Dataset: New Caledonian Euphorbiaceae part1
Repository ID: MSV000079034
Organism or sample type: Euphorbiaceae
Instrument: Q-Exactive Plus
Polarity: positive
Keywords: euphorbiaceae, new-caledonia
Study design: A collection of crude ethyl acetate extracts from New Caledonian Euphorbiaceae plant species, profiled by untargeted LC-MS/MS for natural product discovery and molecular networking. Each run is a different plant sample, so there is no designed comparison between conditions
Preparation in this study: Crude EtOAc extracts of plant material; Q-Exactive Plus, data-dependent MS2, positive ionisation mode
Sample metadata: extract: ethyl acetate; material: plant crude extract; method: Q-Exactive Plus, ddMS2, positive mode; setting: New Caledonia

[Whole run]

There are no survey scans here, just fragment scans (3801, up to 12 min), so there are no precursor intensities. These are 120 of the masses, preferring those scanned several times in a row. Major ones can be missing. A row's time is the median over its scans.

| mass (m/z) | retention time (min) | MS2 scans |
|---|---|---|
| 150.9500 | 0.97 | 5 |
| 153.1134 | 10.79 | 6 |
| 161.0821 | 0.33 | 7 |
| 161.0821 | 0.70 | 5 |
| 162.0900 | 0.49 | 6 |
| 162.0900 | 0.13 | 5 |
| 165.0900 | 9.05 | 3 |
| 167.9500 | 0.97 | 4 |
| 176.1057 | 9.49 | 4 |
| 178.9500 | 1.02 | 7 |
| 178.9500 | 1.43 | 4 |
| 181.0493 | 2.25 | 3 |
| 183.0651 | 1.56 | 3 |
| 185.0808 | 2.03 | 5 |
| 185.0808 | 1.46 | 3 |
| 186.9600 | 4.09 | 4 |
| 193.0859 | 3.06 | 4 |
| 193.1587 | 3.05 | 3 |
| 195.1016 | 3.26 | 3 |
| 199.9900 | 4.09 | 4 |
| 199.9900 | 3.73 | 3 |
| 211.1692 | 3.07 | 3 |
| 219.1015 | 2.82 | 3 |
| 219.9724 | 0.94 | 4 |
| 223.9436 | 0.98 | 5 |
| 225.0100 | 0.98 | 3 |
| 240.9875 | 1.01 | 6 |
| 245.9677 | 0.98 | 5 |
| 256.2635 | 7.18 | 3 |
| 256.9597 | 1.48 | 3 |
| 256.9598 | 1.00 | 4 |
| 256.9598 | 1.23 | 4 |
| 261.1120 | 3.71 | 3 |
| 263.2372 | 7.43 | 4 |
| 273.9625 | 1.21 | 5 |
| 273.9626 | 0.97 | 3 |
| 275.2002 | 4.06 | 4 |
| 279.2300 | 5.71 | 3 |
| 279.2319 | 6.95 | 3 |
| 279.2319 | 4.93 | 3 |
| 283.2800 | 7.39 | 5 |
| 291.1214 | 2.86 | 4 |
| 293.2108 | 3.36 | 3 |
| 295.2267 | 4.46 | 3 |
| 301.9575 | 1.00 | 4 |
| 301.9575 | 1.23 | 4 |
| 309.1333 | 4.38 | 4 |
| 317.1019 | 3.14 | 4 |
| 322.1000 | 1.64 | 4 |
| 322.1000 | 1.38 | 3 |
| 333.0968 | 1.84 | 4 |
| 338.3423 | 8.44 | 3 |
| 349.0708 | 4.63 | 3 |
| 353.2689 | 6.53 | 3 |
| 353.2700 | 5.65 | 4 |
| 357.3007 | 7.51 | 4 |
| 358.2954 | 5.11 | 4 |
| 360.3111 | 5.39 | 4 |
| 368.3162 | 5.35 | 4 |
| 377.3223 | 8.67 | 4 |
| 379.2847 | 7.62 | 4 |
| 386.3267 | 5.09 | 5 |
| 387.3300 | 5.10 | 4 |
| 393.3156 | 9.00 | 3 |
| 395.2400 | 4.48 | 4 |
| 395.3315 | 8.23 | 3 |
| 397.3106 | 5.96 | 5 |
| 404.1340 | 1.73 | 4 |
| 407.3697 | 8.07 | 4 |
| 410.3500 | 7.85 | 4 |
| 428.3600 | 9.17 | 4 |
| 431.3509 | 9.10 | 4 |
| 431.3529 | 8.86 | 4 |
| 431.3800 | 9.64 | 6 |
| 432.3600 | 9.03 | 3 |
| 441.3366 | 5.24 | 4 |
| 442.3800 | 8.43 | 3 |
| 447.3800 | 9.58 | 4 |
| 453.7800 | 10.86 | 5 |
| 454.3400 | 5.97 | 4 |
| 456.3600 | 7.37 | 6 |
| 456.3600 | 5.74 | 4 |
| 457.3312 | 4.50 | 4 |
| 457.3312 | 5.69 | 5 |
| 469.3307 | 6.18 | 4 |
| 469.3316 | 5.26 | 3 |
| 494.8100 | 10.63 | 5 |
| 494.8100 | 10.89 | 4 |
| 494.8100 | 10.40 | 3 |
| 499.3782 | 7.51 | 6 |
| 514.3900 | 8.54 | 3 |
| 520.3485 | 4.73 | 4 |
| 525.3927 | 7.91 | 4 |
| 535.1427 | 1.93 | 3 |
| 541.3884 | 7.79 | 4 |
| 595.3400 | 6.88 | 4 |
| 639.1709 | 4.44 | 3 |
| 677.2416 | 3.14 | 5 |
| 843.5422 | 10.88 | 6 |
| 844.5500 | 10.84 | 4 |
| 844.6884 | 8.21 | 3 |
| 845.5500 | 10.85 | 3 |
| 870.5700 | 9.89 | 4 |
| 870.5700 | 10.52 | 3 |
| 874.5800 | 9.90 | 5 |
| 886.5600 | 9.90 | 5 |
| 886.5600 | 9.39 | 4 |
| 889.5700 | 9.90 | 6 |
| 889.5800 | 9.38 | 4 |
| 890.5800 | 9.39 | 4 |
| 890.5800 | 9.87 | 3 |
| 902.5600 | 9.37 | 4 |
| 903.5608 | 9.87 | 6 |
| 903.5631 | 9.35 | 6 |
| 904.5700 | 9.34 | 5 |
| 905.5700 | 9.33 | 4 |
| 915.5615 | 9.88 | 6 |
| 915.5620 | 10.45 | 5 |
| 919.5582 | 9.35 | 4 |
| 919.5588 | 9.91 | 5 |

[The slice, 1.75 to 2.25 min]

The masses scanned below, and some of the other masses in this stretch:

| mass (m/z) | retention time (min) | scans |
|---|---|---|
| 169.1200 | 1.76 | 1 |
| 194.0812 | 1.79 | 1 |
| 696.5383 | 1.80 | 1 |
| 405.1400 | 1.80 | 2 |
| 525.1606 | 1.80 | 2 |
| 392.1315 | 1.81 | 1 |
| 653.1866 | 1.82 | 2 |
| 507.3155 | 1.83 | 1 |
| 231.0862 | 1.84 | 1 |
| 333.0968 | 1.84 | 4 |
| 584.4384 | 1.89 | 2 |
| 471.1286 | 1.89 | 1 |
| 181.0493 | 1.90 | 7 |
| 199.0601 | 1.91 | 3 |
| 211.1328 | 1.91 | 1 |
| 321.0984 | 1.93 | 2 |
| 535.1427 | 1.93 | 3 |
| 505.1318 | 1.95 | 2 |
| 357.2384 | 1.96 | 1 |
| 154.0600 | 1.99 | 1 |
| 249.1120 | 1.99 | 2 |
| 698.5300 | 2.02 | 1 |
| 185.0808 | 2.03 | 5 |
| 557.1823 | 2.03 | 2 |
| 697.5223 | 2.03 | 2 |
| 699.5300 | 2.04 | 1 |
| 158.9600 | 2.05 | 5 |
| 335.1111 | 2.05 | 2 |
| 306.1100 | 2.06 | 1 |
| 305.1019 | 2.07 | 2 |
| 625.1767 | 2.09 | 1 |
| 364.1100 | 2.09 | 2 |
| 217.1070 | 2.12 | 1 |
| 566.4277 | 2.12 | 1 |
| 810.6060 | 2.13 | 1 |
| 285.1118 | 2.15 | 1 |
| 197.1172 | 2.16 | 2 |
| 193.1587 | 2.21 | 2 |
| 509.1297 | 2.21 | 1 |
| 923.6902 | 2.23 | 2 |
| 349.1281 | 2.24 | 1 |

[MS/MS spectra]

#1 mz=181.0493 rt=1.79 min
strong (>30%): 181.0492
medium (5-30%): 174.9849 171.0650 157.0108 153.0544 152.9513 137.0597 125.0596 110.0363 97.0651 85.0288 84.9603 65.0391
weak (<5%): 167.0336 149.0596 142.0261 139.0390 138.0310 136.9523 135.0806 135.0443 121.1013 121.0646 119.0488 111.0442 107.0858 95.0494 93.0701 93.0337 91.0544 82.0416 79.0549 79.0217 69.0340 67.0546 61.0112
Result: Fragments with one fitting formula: 139.0390 C7H7O3+, 125.0596 C7H9O2+, 121.0646 C8H9O+, 111.0442 C6H7O2+, 97.0651 C6H9O+, 95.0494 C6H7O+, 93.0701 C7H9+, 93.0337 C6H5O+, 91.0544 C7H7+, 85.0288 C4H5O2+, 79.0549 C6H7+, 69.0340 C4H5O+, 67.0546 C5H7+, 65.0391 C5H5+.

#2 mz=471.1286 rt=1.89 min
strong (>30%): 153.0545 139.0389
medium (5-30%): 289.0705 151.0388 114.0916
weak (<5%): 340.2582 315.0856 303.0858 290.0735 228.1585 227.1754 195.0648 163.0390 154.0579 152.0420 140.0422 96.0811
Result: Fragments with one fitting formula: 153.0545 C8H9O3+, 139.0389 C7H7O3+, 114.0916 C6H12NO+.

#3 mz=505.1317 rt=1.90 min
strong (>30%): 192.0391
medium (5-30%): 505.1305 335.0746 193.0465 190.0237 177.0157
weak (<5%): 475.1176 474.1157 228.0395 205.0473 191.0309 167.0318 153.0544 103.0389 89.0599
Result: Not annotated.

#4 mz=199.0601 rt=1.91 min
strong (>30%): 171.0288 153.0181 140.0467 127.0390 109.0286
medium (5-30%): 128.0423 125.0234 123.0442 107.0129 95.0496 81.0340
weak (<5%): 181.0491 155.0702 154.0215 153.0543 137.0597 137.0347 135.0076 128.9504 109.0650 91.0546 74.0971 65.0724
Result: Level 3: C9H10O5 | [M+H]+ | Ethyl gallate or isomer | CCOC(=O)c1cc(O)c(O)c(O)c1.
Peak assignments: 81.0340: C5H5O+ loss of C4H6O4; 109.0286: C6H5O2+ loss of C3H6O3; 125.0234: C6H5O3+ loss of C3H6O2; 127.0390: C6H7O3+ loss of C3H4O2; 137.0597: C8H9O2+ loss of CH2O3; 153.0181: C7H5O4+ loss of C2H6O; 171.0288: C7H7O5+ loss of C2H4

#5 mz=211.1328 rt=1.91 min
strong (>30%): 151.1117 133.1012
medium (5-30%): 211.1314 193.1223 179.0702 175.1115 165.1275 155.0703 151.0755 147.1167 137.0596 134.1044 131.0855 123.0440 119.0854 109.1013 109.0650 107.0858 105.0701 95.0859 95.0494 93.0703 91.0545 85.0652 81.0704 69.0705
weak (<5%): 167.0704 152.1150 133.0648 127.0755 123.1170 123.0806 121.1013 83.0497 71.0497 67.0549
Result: Jasmonic acid, C12H18O3, [M+H]+, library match (level 2). SMILES CCC=CCC1C(=O)CCC1CC(=O)O No standard was run, so an isomer is possible. (Lipids and lipid-like molecules / Fatty Acyls).
Peak assignments: 67.0549: C5H7+ loss of C7H12O3; 69.0705: C5H9+ (piece *CC=CCC); 71.0497: C4H7O+ loss of C8H12O2; 81.0704: C6H9+ loss of C6H10O3; 83.0497: C5H7O+ loss of C7H12O2; 85.0652: C5H9O+ loss of C7H10O2; 91.0545: C7H7+ loss of C5H12O3; 93.0703: C7H9+ loss of C5H10O3; 95.0494: C6H7O+ loss of C6H12O2; 95.0859: C7H11+ loss of C5H8O3; 105.0701: C8H9+ loss of C4H10O3; 107.0858: C8H11+ loss of C4H8O3; 109.0650: C7H9O+ loss of C5H10O2; 109.1013: C8H13+ loss of C4H6O3; 119.0854: C9H11+ loss of C3H8O3; 123.0806: C8H11O+ loss of C4H8O2; 123.1170: C9H15+ loss of C3H4O3; 127.0755: C7H11O2+ loss of C5H8O; 131.0855: C10H11+; 133.1012: C10H13+ loss of C2H6O3; 137.0596: C8H9O2+ loss of C4H10O; 147.1167: C11H15+ loss of CH2O2 + H2O; 151.0755: C9H11O2+ loss of C3H8O; 151.1117: C10H15O+ (piece *C1CCC(=O)C1CC=CCC); 155.0703: C8H11O3+ (piece *CC1C(=O)CCC1CC(=O)O); 165.1275: C11H17O+ loss of CH2O2; 175.1115: C12H15O+ loss of 2 H2O; 193.1223: C12H17O2+ loss of H2O; 211.1314: C12H19O3+ (precursor)

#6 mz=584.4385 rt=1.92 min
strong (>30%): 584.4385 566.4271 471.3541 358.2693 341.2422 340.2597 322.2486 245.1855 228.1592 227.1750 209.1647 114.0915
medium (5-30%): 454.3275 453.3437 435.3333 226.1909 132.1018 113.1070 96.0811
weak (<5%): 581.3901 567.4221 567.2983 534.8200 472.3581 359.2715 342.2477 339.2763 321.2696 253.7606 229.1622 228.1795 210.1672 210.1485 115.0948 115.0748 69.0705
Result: Fragments with one fitting formula: 132.1018 C6H14NO2+, 114.0915 C6H12NO+, 113.1070 C6H13N2+, 96.0811 C6H10N+.

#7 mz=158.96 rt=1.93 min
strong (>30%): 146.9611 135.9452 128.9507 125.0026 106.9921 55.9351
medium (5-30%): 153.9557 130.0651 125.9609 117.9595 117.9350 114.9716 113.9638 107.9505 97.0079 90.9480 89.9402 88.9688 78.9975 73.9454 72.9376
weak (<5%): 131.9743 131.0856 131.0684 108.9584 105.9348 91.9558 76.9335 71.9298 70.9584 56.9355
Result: Likely inorganic or metal-containing ion.

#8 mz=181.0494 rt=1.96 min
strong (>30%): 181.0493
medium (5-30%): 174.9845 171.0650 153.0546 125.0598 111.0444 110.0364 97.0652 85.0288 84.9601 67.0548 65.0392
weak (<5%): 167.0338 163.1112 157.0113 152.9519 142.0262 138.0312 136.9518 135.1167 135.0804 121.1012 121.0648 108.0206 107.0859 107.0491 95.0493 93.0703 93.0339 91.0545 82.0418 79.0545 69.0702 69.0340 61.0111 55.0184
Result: Fragments with one fitting formula: 153.0546 C8H9O3+, 125.0598 C7H9O2+, 121.0648 C8H9O+, 111.0444 C6H7O2+, 97.0652 C6H9O+, 95.0493 C6H7O+, 93.0339 C6H5O+, 85.0288 C4H5O2+, 79.0545 C6H7+, 69.0340 C4H5O+, 67.0548 C5H7+, 65.0392 C5H5+.

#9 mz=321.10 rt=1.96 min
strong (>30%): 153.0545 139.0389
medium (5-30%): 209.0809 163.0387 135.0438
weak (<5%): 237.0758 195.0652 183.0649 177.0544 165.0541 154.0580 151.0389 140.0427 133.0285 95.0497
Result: Fragments with one fitting formula: 153.0545 C8H9O3+, 139.0389 C7H7O3+.

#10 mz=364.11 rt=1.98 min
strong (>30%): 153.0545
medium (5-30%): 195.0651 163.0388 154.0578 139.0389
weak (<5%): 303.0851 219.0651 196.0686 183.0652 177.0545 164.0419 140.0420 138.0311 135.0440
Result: Fragments with one fitting formula: 139.0389 C7H7O3+.

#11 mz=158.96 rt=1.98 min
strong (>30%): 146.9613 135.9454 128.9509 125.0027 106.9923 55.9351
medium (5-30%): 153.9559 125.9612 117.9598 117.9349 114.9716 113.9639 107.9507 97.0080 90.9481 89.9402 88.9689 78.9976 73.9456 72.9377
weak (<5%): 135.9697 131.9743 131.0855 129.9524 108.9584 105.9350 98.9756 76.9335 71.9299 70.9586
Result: Likely inorganic or metal-containing ion.

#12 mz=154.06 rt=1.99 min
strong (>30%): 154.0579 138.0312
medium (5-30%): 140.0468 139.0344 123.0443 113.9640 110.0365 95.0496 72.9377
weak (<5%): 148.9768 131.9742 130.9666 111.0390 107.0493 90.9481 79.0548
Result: No annotation.

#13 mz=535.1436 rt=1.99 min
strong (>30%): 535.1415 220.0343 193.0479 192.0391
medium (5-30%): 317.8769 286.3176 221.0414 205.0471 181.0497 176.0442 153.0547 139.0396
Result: Fragments with one fitting formula: 153.0547 C8H9O3+, 139.0396 C7H7O3+.

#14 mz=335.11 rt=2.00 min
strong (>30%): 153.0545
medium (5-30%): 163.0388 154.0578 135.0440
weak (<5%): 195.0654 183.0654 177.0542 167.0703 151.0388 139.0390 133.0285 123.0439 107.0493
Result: Fragments with one fitting formula: 153.0545 C8H9O3+.

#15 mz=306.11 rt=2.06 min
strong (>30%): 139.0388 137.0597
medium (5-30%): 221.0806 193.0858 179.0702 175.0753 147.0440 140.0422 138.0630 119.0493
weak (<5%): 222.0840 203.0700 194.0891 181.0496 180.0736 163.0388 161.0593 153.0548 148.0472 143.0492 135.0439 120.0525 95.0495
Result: Fragments with one fitting formula: 139.0388 C7H7O3+.

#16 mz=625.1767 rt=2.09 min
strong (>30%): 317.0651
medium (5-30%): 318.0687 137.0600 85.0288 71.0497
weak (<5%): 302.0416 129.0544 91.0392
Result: C28H32O16, seen as [M+H]+. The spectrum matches isorhamnetin-3-O-rutinoside, COc1cc(-c2oc3cc(O)cc(O)c3c(=O)c2OC2OC(COC3OC(C)C(O)C(O)C3O)C(O)C(O)C2O)ccc1O (MSI level 2). A positional isomer or stereoisomer could give the same spectrum.
Peak assignments: 71.0497: C4H7O+; 85.0288: C4H5O2+; 91.0392: C3H7O3+; 129.0544: C6H9O3+; 317.0651: C16H13O7+

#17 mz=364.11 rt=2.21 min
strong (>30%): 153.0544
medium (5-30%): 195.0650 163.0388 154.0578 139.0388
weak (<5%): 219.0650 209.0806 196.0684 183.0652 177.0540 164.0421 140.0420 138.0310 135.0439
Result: Tentative composition C18H19O8+. The selected precursor is its M+1 isotope peak.

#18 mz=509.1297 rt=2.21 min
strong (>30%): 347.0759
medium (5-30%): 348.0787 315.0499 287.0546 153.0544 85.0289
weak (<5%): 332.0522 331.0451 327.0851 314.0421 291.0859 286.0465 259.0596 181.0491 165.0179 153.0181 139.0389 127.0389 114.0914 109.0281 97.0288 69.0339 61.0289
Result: [M+H]+ of Syringetin-3-O-glucoside (C23H24O13); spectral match. COc1cc(-c2oc3cc(O)cc(O)c3c(=O)c2OC2OC(CO)C(O)C(O)C2O)cc(OC)c1O No standard was run, so an isomer is possible.
Peak assignments: 69.0339: C4H5O+; 85.0289: C4H5O2+; 97.0288: C5H5O2+; 109.0281: C6H5O2+; 127.0389: C6H7O3+; 139.0389: C7H7O3+; 153.0181: C7H5O4+; 153.0544: C8H9O3+; 165.0179: C8H5O4+; 181.0491: C9H9O4+; 259.0596: C14H11O5+; 287.0546: C15H11O6+; 291.0859: C15H15O6+; 315.0499: C16H11O7+ loss of C7H14O6; 331.0451: C16H11O8+ loss of C7H14O5; 347.0759: C17H15O8+ loss of C6H10O5

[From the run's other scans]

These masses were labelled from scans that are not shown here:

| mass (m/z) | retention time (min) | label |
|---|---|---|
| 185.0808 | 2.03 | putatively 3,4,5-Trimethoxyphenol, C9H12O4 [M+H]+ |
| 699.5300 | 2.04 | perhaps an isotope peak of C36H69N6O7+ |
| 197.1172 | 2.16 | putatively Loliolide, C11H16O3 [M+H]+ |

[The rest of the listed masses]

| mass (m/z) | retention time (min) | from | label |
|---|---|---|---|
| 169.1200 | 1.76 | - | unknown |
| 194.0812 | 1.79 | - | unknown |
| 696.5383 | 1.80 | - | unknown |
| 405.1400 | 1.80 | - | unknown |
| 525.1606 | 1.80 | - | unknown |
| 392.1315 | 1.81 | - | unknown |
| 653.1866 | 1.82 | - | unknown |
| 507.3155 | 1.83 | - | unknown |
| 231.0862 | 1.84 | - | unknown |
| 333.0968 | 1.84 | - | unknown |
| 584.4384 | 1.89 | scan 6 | unknown |
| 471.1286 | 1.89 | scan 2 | unknown |
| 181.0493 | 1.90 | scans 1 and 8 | unknown |
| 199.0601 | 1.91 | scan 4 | tentatively Ethyl gallate or an isomer, C9H10O5 [M+H]+ |
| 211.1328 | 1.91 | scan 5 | putatively Jasmonic acid, C12H18O3 [M+H]+ |
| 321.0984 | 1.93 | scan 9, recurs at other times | unknown (perhaps background, or a peak's tail) |
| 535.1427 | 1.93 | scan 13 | unknown |
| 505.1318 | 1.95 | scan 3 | unknown |
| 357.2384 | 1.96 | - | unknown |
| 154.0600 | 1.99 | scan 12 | unknown |
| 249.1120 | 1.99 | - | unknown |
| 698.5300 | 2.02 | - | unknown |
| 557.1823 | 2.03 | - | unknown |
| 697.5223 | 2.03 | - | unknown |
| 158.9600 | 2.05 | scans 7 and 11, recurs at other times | probably an inorganic or metal-containing ion (perhaps background, or a peak's tail) |
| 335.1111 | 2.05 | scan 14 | unknown |
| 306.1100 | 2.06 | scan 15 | unknown |
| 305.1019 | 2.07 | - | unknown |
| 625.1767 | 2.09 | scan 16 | putatively isorhamnetin-3-O-rutinoside or an isomer, C28H32O16 [M+H]+ |
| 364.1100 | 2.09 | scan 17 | perhaps an isotope peak of C18H19O8+ |
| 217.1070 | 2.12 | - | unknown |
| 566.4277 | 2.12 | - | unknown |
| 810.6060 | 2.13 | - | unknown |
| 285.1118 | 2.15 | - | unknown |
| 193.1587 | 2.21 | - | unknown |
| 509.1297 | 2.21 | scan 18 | putatively Syringetin-3-O-glucoside or an isomer, C23H24O13 [M+H]+ |
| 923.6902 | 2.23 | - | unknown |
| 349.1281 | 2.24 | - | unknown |